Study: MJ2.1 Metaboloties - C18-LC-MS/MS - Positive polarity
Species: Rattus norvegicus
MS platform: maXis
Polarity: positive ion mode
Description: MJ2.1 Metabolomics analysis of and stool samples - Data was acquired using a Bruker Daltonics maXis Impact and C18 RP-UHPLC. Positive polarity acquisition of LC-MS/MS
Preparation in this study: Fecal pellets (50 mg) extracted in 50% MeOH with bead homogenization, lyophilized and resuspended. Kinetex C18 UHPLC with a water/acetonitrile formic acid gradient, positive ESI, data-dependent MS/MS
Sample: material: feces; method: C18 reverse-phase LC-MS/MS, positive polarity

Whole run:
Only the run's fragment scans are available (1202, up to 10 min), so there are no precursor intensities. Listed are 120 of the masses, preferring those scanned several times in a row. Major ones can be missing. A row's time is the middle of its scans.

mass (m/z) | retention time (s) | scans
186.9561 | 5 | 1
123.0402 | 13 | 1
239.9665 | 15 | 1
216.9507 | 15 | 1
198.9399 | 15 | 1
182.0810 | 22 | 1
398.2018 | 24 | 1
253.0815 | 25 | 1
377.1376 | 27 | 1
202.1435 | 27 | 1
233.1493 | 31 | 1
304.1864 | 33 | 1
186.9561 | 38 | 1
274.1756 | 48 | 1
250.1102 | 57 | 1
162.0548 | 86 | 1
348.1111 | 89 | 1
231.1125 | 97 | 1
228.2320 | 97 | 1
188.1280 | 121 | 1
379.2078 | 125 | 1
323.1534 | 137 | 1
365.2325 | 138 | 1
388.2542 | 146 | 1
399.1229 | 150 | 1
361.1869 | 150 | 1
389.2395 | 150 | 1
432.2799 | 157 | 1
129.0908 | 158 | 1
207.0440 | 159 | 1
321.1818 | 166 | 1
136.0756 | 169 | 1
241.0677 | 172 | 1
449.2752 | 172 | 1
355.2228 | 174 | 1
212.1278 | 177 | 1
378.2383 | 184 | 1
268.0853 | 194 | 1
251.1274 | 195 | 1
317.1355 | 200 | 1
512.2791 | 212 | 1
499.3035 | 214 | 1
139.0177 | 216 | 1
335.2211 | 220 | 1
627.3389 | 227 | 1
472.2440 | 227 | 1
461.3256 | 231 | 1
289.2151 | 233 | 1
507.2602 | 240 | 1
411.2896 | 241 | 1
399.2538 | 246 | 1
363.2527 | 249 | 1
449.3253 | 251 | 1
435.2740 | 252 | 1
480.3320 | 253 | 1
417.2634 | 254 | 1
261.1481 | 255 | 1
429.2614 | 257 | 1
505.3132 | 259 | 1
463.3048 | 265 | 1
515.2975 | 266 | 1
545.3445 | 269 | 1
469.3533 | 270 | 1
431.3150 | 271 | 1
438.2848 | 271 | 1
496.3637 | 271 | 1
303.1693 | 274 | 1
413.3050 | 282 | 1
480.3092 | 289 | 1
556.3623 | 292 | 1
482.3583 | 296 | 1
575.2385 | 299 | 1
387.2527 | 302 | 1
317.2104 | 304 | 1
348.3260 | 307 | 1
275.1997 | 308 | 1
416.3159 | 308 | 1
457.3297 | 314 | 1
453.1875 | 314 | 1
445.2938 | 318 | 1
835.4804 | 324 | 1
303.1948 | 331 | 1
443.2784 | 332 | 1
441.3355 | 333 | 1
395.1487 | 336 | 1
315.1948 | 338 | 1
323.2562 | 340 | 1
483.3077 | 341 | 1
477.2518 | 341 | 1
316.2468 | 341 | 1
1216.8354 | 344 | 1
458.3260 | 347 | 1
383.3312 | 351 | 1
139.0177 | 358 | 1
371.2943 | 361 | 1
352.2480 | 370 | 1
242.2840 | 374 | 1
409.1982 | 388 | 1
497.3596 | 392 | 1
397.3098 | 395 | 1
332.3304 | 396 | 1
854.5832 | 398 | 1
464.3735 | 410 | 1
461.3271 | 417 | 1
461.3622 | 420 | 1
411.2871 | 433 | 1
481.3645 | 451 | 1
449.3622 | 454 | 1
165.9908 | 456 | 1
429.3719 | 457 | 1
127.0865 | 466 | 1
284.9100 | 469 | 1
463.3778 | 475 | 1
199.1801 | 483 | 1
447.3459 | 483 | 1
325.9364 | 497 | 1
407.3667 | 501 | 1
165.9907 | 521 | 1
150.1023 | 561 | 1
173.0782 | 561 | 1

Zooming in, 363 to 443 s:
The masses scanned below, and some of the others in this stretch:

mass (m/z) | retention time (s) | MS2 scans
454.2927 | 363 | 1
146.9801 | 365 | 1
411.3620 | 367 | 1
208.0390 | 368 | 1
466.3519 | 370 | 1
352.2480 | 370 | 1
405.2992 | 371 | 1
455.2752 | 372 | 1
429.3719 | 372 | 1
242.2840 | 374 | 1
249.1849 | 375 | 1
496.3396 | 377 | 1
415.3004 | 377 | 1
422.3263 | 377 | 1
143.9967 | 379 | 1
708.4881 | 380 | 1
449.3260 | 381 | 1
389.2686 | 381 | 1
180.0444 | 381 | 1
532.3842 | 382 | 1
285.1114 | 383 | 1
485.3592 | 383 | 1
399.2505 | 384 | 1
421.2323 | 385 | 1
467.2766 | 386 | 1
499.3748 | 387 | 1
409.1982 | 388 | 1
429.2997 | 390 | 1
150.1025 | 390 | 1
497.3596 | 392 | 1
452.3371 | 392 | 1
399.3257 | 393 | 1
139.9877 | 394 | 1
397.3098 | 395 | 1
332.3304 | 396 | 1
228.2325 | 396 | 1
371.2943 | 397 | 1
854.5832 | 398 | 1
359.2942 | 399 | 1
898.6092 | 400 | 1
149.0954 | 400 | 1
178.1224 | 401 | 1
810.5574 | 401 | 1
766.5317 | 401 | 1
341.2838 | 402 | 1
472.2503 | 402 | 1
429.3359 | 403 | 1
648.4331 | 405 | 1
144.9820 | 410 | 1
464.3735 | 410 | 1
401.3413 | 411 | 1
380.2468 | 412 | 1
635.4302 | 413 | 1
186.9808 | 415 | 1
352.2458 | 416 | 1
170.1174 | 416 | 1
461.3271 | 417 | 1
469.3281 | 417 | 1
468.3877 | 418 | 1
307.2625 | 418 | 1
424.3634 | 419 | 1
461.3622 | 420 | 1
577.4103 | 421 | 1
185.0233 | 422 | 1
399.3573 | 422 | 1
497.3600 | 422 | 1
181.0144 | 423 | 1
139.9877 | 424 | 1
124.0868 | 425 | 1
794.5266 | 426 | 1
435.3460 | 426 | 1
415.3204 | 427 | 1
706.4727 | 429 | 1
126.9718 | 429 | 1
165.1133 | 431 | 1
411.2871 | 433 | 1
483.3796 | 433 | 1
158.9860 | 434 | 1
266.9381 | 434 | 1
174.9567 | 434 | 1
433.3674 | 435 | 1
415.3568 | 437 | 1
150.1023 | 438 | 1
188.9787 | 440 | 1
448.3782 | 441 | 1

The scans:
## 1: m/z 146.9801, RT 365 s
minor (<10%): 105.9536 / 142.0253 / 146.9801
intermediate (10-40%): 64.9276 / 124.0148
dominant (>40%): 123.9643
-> Reads as inorganic or metal-containing ion. This scan alone may not settle the call. Estimated probability 0.78.

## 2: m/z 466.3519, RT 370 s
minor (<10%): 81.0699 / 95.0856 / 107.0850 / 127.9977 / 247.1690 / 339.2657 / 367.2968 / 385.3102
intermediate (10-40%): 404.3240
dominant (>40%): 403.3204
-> Tentative composition C27H48NO5+. Estimated probability 0.75.
Peak assignments:
81.0699 C6H9+
95.0856 C7H11+
107.0850 C8H11+
247.1690 C16H23O2+
385.3102 C26H41O2+
403.3204 C26H43O3+ (loss of CH5NO2)

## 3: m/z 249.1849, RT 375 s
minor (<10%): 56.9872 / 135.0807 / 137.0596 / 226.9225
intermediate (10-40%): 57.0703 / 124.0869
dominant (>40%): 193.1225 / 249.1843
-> [M+H]+ of C16H24O2; best candidate, uncertain: 3',5'-Bis(tert-butyl)-4'-hydroxyacetophenone, CC(=O)c1cc(C(C)(C)C)c(O)c(C(C)(C)C)c1. Estimated probability 0.69.
Peak assignments:
57.0703 C4H9+ (loss of C12H16O2)
135.0807 C9H11O+ (loss of C7H14O)
137.0596 C8H9O2+ (loss of C8H16)
193.1225 C12H17O2+ (loss of C4H8)
249.1843 precursor
Candidates for C16H24O2 [M+H]+, with the chance of each:
3',5'-Bis(tert-butyl)-4'-hydroxyacetophenone, CC(=O)c1cc(C(C)(C)C)c(O)c(C(C)(C)C)c1 0.69
methyl 3,5-ditert-butylbenzoate, COC(=O)c1cc(C(C)(C)C)cc(C(C)(C)C)c1 0.06
3,5-ditert-butyl-2-methoxybenzaldehyde, COc1c(C=O)cc(C(C)(C)C)cc1C(C)(C)C 0.04
none of these 0.21

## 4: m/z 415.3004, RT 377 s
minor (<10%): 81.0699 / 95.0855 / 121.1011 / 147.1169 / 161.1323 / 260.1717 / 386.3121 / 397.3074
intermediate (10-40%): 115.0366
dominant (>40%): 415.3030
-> By mass alone: 161.1323 C12H17+, 147.1169 C11H15+, 121.1011 C9H13+, 95.0855 C7H11+, 81.0699 C6H9+.

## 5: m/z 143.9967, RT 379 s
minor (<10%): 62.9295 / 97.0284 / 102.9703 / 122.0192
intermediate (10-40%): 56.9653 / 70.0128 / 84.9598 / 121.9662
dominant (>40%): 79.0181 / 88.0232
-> By mass alone: 97.0284 C5H5O2+, 79.0181 C5H3O+.

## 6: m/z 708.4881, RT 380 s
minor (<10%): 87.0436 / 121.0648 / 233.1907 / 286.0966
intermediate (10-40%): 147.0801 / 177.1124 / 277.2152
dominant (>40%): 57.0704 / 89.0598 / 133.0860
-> [M+NH4]+ of C36H66O12, probably Octoxynol-11, CC(C)(C)CC(C)(C)c1ccc(OCCOCCOCCOCCOCCOCCOCCOCCOCCOCCOCCO)cc1. Estimated probability 0.74. Likely class: Benzene and substituted derivatives.
Peak assignments:
57.0704 C4H9+
87.0436 C4H7O2+
89.0598 C4H9O2+
121.0648 C8H9O+
133.0860 C6H13O3+
147.0801 C10H11O+
177.1124 C8H17O4+
233.1907 C16H25O+
277.2152 C18H29O2+
Candidates for C36H66O12 [M+NH4]+, with the chance of each:
Octoxynol-11, CC(C)(C)CC(C)(C)c1ccc(OCCOCCOCCOCCOCCOCCOCCOCCOCCOCCOCCO)cc1 0.74
CCCCCCCCc1ccc(OCCOCCOCCOCCOCCOCCOCCOCCOCCOCCOCCO)cc1 0.03
none of these 0.23

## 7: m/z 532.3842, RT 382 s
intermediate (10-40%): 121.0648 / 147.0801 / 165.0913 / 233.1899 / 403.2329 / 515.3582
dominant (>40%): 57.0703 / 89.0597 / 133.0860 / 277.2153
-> [M+NH4]+ of C28H50O8, probably CC(C)(C)CC(C)(C)c1ccc(OCCOCCOCCOCCOCCOCCOCCO)cc1. Estimated probability 0.77. Likely class: Benzene and substituted derivatives.
Peak assignments:
57.0703 C4H9+
121.0648 C8H9O+
147.0801 C10H11O+
165.0913 C10H13O2+
233.1899 C16H25O+
277.2153 C18H29O2+
403.2329 C20H35O8+ (loss of C8H19N)
515.3582 C28H51O8+ (loss of NH3)
Candidates for C28H50O8 [M+NH4]+, with the chance of each:
CC(C)(C)CC(C)(C)c1ccc(OCCOCCOCCOCCOCCOCCOCCO)cc1 0.77
none of these 0.23

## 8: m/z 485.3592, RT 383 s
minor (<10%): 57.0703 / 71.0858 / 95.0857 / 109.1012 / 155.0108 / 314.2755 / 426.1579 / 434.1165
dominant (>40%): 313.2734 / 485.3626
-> Formula candidates: C29H50NaO4+ 0.10; C26H49N2O6+ 0.08. By mass alone: 95.0857 C7H11+, 71.0858 C5H11+, 57.0703 C4H9+.

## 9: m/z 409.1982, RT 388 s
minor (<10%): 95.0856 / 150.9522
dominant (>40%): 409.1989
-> Tentative composition C23H30NaO5+. This scan alone may not settle the call. Estimated probability 0.73.
Peak assignments:
95.0856 C7H11+
409.1989 precursor

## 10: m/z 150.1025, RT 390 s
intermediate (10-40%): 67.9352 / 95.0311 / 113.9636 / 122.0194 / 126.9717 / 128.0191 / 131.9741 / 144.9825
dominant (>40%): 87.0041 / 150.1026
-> Tentative composition C8H12N3+. The call may need more than this one scan. Much of the strong signal is not assigned to this ion.

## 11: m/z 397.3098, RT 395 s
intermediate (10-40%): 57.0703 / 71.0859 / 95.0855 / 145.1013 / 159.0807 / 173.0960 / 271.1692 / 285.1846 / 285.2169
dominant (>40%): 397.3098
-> Ion formula C27H41O2+; adduct and structure open. Estimated probability 0.99.
Peak assignments:
57.0703 C4H9+
71.0859 C5H11+
95.0855 C7H11+
145.1013 C11H13+
159.0807 C11H11O+
173.0960 C12H13O+
271.1692 C18H23O2+ (loss of C9H18)
285.1846 C19H25O2+ (loss of C8H16)
397.3098 precursor

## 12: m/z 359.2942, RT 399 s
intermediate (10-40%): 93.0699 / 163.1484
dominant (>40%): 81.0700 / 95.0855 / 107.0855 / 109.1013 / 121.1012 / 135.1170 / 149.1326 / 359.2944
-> C24H40O3, seen as [M+H-H2O]+. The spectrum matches Lithocholic acid, CC(CCC(=O)O)C1CCC2C3CCC4CC(O)CCC4(C)C3CCC12C (MSI level 2).
Peak assignments:
81.0700 C6H9+
93.0699 C7H9+
95.0855 C7H11+
107.0855 C8H11+
109.1013 C8H13+
121.1012 C9H13+
135.1170 C10H15+
149.1326 C11H17+
163.1484 C12H19+ (loss of C12H20O2)
359.2944 precursor

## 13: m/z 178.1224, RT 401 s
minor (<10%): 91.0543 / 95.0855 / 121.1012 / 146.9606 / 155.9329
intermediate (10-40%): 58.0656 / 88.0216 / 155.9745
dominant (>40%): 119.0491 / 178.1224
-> Ion formula C11H16NO+; adduct and structure open. Estimated probability 1.00.
Peak assignments:
58.0656 C3H8N+ (loss of C8H8O)
91.0543 C7H7+ (loss of C4H9NO)
95.0855 C7H11+ (loss of C4H5NO)
119.0491 C8H7O+ (loss of C3H9N)
121.1012 C9H13+ (loss of C2H3NO)
178.1224 precursor
Candidates for C11H16NO [M]+, with the chance of each:
(2-formylphenyl)methyl-trimethylazanium, C[N+](C)(C)Cc1ccccc1C=O 0.18
trimethyl(phenacyl)azanium, C[N+](C)(C)CC(=O)c1ccccc1 0.17
(3-formylphenyl)methyl-trimethylazanium, C[N+](C)(C)Cc1cccc(C=O)c1 0.11
(4-formylphenyl)methyl-trimethylazanium, C[N+](C)(C)Cc1ccc(C=O)cc1 0.07
none of these 0.47

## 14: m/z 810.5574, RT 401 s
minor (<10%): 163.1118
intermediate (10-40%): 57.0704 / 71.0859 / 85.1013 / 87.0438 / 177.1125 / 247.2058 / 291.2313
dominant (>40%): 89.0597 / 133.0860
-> Likely formula C41H76O14 ([M+NH4]+, ion C41H80NO14+). Estimated probability 0.93. Likely class: Phenol ethers.
Peak assignments:
57.0704 C4H9+
71.0859 C5H11+
85.1013 C6H13+
87.0438 C4H7O2+
89.0597 C4H9O2+
133.0860 C6H13O3+
163.1118 C11H15O+
177.1125 C8H17O4+
247.2058 C17H27O+
291.2313 C19H31O2+
Candidates for C41H76O14 [M+NH4]+, with the chance of each:
CCCCCCCCCc1ccc(OCCOCCOCCOCCOCCOCCOCCOCCOCCOCCOCCOCCOCCO)cc1 0.46
CCCCCCC(C)(C)c1ccc(OCCOCCOCCOCCOCCOCCOCCOCCOCCOCCOCCOCCOCCO)cc1 0.07
CCC(C)CCC(CC)c1ccc(OCCOCCOCCOCCOCCOCCOCCOCCOCCOCCOCCOCCOCCO)cc1 0.05
CCCCCC(C)(CC)c1ccc(OCCOCCOCCOCCOCCOCCOCCOCCOCCOCCOCCOCCOCCO)cc1 0.04
none of these 0.38

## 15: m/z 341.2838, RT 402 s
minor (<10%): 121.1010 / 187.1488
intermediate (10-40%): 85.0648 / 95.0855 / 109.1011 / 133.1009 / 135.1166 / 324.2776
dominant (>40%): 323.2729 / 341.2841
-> Elutes with scan 12, and together they fit one molecule, C24H40O3, as [M+H-H2O]+ there and [M+H-2H2O]+ here. The ion is then C24H37O+.
Peak assignments:
85.0648 C5H9O+
95.0855 C7H11+
109.1011 C8H13+
121.1010 C9H13+
133.1009 C10H13+
135.1166 C10H15+
187.1488 C14H19+ (loss of C10H18O)
323.2729 C24H35+ (loss of H2O)
341.2841 precursor

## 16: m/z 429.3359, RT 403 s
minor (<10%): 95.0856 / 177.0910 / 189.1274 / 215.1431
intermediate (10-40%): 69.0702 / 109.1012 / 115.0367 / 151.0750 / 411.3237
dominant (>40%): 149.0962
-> Ion formula C28H45O3+; adduct and structure open. Estimated probability 1.00.
Peak assignments:
69.0702 C5H9+
95.0856 C7H11+
109.1012 C8H13+
149.0962 C10H13O+
151.0750 C9H11O2+
177.0910 C11H13O2+
189.1274 C13H17O+
215.1431 C15H19O+

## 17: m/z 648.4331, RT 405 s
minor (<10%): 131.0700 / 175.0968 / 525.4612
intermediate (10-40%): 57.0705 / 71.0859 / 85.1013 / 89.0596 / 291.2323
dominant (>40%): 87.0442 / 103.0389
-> Ion formula C33H62NO11+; adduct and structure open. Estimated probability 1.00.
Peak assignments:
57.0705 C4H9+
71.0859 C5H11+
85.1013 C6H13+
87.0442 C4H7O2+
89.0596 C4H9O2+
103.0389 C4H7O3+
131.0700 C6H11O3+
175.0968 C8H15O4+
291.2323 C19H31O2+

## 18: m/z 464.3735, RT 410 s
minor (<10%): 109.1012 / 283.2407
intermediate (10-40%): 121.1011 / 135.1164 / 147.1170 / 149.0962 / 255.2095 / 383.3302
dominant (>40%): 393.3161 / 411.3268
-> Likely formula C28H46O4 ([M+NH4]+, ion C28H50NO4+). Estimated probability 0.96. Likely class: Steroids and steroid derivatives.
Peak assignments:
109.1012 C8H13+
121.1011 C9H13+
135.1164 C10H15+
147.1170 C11H15+
149.0962 C10H13O+
383.3302 C27H43O+
393.3161 C28H41O+
411.3268 C28H43O2+ (loss of 2 H2O + NH3)

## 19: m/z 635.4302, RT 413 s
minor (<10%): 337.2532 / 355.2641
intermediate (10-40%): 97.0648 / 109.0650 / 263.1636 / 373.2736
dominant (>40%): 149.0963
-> Formula candidates: C40H59O6+ 0.78. Top candidate: [M+H]+ of C40H58O6. Under C40H59O6+: assigned ions: 373.2736 C24H37O3+, 355.2641 C24H35O2+, 337.2532 C24H33O+, 263.1636 C16H23O3+, 149.0963 C10H13O+, 109.0650 C7H9O+, 97.0648 C6H9O+.

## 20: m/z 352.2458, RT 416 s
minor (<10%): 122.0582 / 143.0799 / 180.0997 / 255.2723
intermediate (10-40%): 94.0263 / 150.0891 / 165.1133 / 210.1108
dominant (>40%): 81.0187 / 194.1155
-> Likely formula C18H35NO4 ([M+Na]+, ion C18H35NNaO4+). Estimated probability 0.77.
Peak assignments:
94.0263 C3H5NNaO+
122.0582 C5H9NNaO+
150.0891 C7H13NNaO+
180.0997 C8H15NNaO2+ (loss of C10H20O2)
194.1155 C9H17NNaO2+ (loss of C9H18O2)
210.1108 C9H17NNaO3+ (loss of C9H18O)
Candidates for C18H35NO4 [M+Na]+, with the chance of each:
CCCCCCCCC1OOC(CCCCCCCC(N)=O)O1 (in silico) 0.19
none of these 0.81

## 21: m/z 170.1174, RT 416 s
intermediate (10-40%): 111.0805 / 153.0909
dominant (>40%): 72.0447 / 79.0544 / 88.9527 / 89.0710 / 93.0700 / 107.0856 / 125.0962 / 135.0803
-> Ion formula C9H16NO2+; adduct and structure open. Estimated probability 0.99.
Peak assignments:
72.0447 C3H6NO+ (loss of C6H10O)
79.0544 C6H7+ (loss of C3H9NO2)
93.0700 C7H9+ (loss of C2H7NO2)
107.0856 C8H11+ (loss of CH5NO2)
111.0805 C7H11O+ (loss of C2H5NO)
125.0962 C8H13O+ (loss of CH3NO)
135.0803 C9H11O+ (loss of H2O + NH3)
153.0909 C9H13O2+ (loss of NH3)

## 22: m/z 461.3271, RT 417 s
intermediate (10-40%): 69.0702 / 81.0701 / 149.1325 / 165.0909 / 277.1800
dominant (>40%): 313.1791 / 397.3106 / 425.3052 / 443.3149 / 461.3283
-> Ion formula C28H45O5+; adduct and structure open. Estimated probability 0.94.
Peak assignments:
69.0702 C5H9+
81.0701 C6H9+
149.1325 C11H17+
165.0909 C10H13O2+
277.1800 C17H25O3+ (loss of C11H20O2)
397.3106 C27H41O2+ (loss of CH2O2 + H2O)
425.3052 C28H41O3+ (loss of 2 H2O)
443.3149 C28H43O4+ (loss of H2O)
461.3283 precursor

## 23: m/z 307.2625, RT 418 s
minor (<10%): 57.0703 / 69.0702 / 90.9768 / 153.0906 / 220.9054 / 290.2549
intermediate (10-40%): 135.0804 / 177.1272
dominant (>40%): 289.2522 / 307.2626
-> Likely formula C20H34O2 ([M+H]+, ion C20H35O2+). Estimated probability 0.84.
Peak assignments:
57.0703 C4H9+
69.0702 C5H9+
135.0804 C9H11O+ (loss of C11H24O)
153.0906 C9H13O2+ (loss of C11H22)
177.1272 C12H17O+ (loss of C8H18O)
289.2522 C20H33O+ (loss of H2O)
307.2626 precursor

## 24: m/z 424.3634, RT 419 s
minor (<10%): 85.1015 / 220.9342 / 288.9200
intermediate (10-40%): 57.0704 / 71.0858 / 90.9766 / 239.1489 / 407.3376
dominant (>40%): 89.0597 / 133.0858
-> Tentatively Laureth-5, CCCCCCCCCCCCOCCOCCOCCOCCOCCO or a related isomer (C22H46O6, [M+NH4]+). Estimated probability 0.66.
Peak assignments:
57.0704 C4H9+
71.0858 C5H11+
85.1015 C6H13+
239.1489 C10H23O6+ (loss of C12H27N)
407.3376 C22H47O6+ (loss of NH3)

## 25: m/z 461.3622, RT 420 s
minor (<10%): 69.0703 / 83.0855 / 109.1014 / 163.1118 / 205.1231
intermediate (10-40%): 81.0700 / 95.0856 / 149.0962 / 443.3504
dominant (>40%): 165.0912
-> Ion formula C29H49O4+; adduct and structure open. Estimated probability 1.00.
Peak assignments:
69.0703 C5H9+
81.0700 C6H9+
95.0856 C7H11+
109.1014 C8H13+
149.0962 C10H13O+
163.1118 C11H15O+
165.0912 C10H13O2+
205.1231 C13H17O2+
443.3504 C29H47O3+ (loss of H2O)

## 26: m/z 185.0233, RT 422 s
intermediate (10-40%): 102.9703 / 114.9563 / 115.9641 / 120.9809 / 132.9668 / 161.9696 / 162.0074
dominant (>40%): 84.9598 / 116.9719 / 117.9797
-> Reads as inorganic or metal-containing ion. Estimated probability 0.80.

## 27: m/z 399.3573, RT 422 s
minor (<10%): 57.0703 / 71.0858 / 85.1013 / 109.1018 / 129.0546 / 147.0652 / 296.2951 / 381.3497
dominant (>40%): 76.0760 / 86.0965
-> Likely formula C23H46N2O3 ([M+H]+, ion C23H47N2O3+). Estimated probability 0.91. Likely class: Carboxylic acids and derivatives.
Peak assignments:
57.0703 C4H9+
76.0760 C3H10NO+
85.1013 C6H13+
86.0965 C5H12N+
129.0546 C6H9O3+
296.2951 C19H38NO+ (loss of C4H9NO2)

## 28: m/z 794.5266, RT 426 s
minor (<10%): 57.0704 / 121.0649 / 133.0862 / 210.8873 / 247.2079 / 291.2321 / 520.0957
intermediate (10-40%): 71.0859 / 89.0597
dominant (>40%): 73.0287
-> Likely formula C40H72O14 ([M+NH4]+, ion C40H76NO14+). Estimated probability 0.80.
Peak assignments:
57.0704 C4H9+
71.0859 C5H11+
73.0287 C3H5O2+
89.0597 C4H9O2+
121.0649 C8H9O+
133.0862 C6H13O3+
291.2321 C19H31O2+
Candidates for C40H72O14 [M+NH4]+, with the chance of each:
CCCCCCCCCc1ccc(OCCOCCOCCOCCOCCOCCOCCOCCOCCOCCOCCOCC(=O)OC)cc1 0.12
CCCCCCCCCc1ccc(OCCOCCOCCOCCOCCOCCOCCOCCOCCOCCOCCOCCC(=O)O)cc1 0.10
CCCCCCCCCc1ccc(OCCOCCOCCOCCOCCOCCOCCOCCOCCOCCOCCOCCOC=O)cc1 (in silico) 0.06
none of these 0.72

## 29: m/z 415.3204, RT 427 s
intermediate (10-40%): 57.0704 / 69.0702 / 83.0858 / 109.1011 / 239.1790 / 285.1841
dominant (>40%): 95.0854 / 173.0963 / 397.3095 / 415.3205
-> Ion formula C27H43O3+; adduct and structure open. Estimated probability 1.00.
Peak assignments:
57.0704 C4H9+
69.0702 C5H9+
83.0858 C6H11+
95.0854 C7H11+
109.1011 C8H13+
173.0963 C12H13O+
239.1790 C18H23+ (loss of C9H20O3)
285.1841 C19H25O2+ (loss of C8H18O)
397.3095 C27H41O2+ (loss of H2O)
415.3205 precursor

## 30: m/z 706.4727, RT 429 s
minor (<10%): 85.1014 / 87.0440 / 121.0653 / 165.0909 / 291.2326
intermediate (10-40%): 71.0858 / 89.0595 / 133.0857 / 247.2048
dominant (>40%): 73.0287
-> Likely formula C36H64O12 ([M+NH4]+, ion C36H68NO12+). Estimated probability 0.93.
Peak assignments:
71.0858 C5H11+
73.0287 C3H5O2+
85.1014 C6H13+
87.0440 C4H7O2+
89.0595 C4H9O2+
121.0653 C8H9O+
133.0857 C6H13O3+
165.0909 C10H13O2+
247.2048 C17H27O+
291.2326 C19H31O2+
Candidates for C36H64O12 [M+NH4]+, with the chance of each:
CCCCCCCCCc1ccc(OCCOCCOCCOCCOCCOCCOCCOCCOCCOCCOC=O)cc1 (in silico) 0.15
CCCCCCCCCc1ccc(OCCOCCOCCOCCOCCOCCOCCOCCOCCOCC(=O)OC)cc1 0.08
CCCCCCCCCc1ccc(OCCOCCOCCOCCOCCOCCOCCOCCOCCOCCC(=O)O)cc1 0.07
none of these 0.70

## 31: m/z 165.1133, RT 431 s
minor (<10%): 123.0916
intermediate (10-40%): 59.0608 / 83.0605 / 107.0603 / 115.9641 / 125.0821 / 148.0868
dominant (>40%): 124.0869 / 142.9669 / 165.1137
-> Ion formula C8H13N4+; adduct and structure open. Estimated probability 1.00.
Peak assignments:
59.0608 C2H7N2+ (loss of C6H6N2)
83.0605 C4H7N2+ (loss of C4H6N2)
107.0603 C6H7N2+ (loss of C2H6N2)
123.0916 C7H11N2+ (loss of CH2N2)
124.0869 C6H10N3+ (loss of C2H3N)
125.0821 C5H9N4+ (loss of C3H4)
148.0868 C8H10N3+ (loss of NH3)
165.1137 precursor

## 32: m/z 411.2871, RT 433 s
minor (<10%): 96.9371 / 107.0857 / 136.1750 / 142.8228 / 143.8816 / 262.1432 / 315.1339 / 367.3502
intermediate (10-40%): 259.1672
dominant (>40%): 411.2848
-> Tentative composition C25H40NaO3+. This scan alone may not settle the call. Estimated probability 0.85.
Peak assignments:
107.0857 C8H11+
259.1672 C15H24NaO2+ (loss of C10H16O)
411.2848 precursor

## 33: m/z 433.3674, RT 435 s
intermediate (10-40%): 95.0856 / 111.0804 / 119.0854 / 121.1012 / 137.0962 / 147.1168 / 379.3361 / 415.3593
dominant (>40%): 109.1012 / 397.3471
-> Ion formula C28H49O3+; adduct and structure open. Estimated probability 1.00.
Peak assignments:
95.0856 C7H11+
109.1012 C8H13+
111.0804 C7H11O+
119.0854 C9H11+
121.1012 C9H13+
137.0962 C9H13O+
147.1168 C11H15+
379.3361 C28H43+ (loss of 3 H2O)
397.3471 C28H45O+ (loss of 2 H2O)

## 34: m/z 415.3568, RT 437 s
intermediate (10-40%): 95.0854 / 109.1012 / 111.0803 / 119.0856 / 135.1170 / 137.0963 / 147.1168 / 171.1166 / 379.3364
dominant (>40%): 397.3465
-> Ion formula C28H47O2+; adduct and structure open. Estimated probability 1.00.
Peak assignments:
95.0854 C7H11+
109.1012 C8H13+
111.0803 C7H11O+
119.0856 C9H11+
135.1170 C10H15+
137.0963 C9H13O+
147.1168 C11H15+
171.1166 C13H15+
379.3364 C28H43+ (loss of 2 H2O)
397.3465 C28H45O+ (loss of H2O)

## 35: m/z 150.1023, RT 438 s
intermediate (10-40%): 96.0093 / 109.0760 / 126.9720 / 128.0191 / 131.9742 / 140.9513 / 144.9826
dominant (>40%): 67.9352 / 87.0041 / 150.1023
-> Tentative composition C8H12N3+. The call may need more than this one scan. Much of the strong signal is not assigned to this ion.

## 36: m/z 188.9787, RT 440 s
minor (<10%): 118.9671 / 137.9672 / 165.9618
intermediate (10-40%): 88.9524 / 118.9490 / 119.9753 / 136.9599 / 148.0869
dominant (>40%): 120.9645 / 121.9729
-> Reads as inorganic or metal-containing ion. Estimated probability 0.80.

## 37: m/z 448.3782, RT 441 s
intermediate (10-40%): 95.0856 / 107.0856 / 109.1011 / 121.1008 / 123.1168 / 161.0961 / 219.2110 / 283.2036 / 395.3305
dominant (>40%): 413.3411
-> Ion formula C28H50NO3+; adduct and structure open. Estimated probability 1.00.
Peak assignments:
95.0856 C7H11+
107.0856 C8H11+
109.1011 C8H13+
121.1008 C9H13+
123.1168 C9H15+
161.0961 C11H13O+
219.2110 C16H27+
395.3305 C28H43O+ (loss of 2 H2O + NH3)
413.3411 C28H45O2+ (loss of H2O + NH3)

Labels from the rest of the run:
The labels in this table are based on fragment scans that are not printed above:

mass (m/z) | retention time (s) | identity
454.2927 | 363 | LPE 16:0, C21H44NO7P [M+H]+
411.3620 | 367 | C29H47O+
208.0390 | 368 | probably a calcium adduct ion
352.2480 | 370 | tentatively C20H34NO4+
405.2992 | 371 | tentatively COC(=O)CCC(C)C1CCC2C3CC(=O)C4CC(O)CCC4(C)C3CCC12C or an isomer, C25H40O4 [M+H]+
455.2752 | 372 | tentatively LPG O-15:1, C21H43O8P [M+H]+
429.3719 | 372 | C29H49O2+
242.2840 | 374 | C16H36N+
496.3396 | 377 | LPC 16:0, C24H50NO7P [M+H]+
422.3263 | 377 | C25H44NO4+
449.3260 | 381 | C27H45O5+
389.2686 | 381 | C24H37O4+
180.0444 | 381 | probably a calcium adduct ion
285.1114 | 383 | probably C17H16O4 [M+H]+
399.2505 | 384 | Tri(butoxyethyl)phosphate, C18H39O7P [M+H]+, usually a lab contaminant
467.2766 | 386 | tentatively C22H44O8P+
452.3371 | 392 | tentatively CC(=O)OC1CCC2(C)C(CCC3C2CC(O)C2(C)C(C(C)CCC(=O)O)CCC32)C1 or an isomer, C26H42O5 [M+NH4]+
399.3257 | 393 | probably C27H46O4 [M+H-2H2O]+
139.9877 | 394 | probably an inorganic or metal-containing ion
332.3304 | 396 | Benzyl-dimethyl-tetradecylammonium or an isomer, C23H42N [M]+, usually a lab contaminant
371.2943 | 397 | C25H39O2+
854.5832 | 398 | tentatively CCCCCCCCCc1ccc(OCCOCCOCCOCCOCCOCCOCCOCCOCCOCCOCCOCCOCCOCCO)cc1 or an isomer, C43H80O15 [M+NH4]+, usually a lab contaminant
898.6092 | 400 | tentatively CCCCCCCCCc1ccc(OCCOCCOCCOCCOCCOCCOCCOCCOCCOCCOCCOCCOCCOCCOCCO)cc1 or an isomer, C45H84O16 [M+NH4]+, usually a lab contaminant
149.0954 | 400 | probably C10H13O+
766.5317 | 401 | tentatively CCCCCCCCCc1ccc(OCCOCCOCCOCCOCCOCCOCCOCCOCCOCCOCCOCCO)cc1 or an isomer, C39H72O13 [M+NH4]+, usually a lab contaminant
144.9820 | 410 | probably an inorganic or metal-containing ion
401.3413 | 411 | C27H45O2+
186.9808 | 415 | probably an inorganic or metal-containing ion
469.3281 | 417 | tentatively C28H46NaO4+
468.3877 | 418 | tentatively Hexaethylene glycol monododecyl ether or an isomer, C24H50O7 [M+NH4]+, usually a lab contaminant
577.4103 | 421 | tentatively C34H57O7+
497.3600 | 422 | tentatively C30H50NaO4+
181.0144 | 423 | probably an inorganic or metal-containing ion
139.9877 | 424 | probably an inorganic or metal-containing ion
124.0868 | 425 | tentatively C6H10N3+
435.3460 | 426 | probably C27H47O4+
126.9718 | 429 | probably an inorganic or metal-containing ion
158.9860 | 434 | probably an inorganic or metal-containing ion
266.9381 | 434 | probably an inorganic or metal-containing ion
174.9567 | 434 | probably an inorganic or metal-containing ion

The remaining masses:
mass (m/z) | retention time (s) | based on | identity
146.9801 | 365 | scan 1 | probably an inorganic or metal-containing ion
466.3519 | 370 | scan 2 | tentatively C27H48NO5+
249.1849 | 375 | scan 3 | tentatively 3',5'-Bis(tert-butyl)-4'-hydroxyacetophenone, C16H24O2 [M+H]+, usually a lab contaminant
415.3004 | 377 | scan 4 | no label
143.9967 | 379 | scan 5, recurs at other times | no label (perhaps background, or a peak's tail)
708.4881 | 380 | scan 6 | likely Octoxynol-11, C36H66O12 [M+NH4]+, usually a lab contaminant
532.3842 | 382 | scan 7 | likely CC(C)(C)CC(C)(C)c1ccc(OCCOCCOCCOCCOCCOCCOCCO)cc1, C28H50O8 [M+NH4]+, usually a lab contaminant
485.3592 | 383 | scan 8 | no label
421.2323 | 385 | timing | probably [M+Na]+ of the molecule that gives 399.2505 (Tri(butoxyethyl)phosphate), usually a lab contaminant
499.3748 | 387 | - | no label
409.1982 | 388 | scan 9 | tentatively C23H30NaO5+
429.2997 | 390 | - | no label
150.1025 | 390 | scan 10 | tentatively C8H12N3+ (the spectrum may be mixed)
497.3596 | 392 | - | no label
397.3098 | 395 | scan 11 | C27H41O2+
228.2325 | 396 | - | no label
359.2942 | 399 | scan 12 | putatively Lithocholic acid, C24H40O3 [M+H-H2O]+
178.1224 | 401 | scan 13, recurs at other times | C11H16NO+ (perhaps background, or a peak's tail)
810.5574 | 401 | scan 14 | probably C41H76O14 [M+NH4]+
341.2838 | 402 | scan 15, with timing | probably [M+H-2H2O]+ of the molecule that gives 359.2942 (putatively Lithocholic acid)
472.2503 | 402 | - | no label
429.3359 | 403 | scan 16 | C28H45O3+
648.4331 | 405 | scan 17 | C33H62NO11+
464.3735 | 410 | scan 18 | probably C28H46O4 [M+NH4]+
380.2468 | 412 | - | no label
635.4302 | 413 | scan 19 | no label
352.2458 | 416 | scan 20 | probably C18H35NO4 [M+Na]+
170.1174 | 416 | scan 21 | C9H16NO2+
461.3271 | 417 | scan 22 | C28H45O5+
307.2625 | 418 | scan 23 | probably C20H34O2 [M+H]+
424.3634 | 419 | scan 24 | tentatively Laureth-5 or an isomer, C22H46O6 [M+NH4]+, usually a lab contaminant
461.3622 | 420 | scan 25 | C29H49O4+
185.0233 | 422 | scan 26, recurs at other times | probably an inorganic or metal-containing ion (perhaps background, or a peak's tail)
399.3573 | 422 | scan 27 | probably C23H46N2O3 [M+H]+
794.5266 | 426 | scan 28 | probably C40H72O14 [M+NH4]+
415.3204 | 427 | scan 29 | C27H43O3+
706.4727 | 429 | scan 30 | probably C36H64O12 [M+NH4]+
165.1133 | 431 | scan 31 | C8H13N4+
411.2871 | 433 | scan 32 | tentatively C25H40NaO3+
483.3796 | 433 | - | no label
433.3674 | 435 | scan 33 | C28H49O3+
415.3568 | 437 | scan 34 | C28H47O2+
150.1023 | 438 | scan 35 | tentatively C8H12N3+ (the spectrum may be mixed)
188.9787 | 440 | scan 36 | probably an inorganic or metal-containing ion
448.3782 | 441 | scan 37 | C28H50NO3+

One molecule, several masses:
- At 384 s, 2 masses probably come from one molecule, Tri(butoxyethyl)phosphate (C18H39O7P), usually a lab contaminant: 399.2505 [M+H]+ and 421.2323 [M+Na]+.
- At 399 s, 2 masses probably come from one molecule, putatively Lithocholic acid (C24H40O3): 359.2942 [M+H-H2O]+ and 341.2838 [M+H-2H2O]+.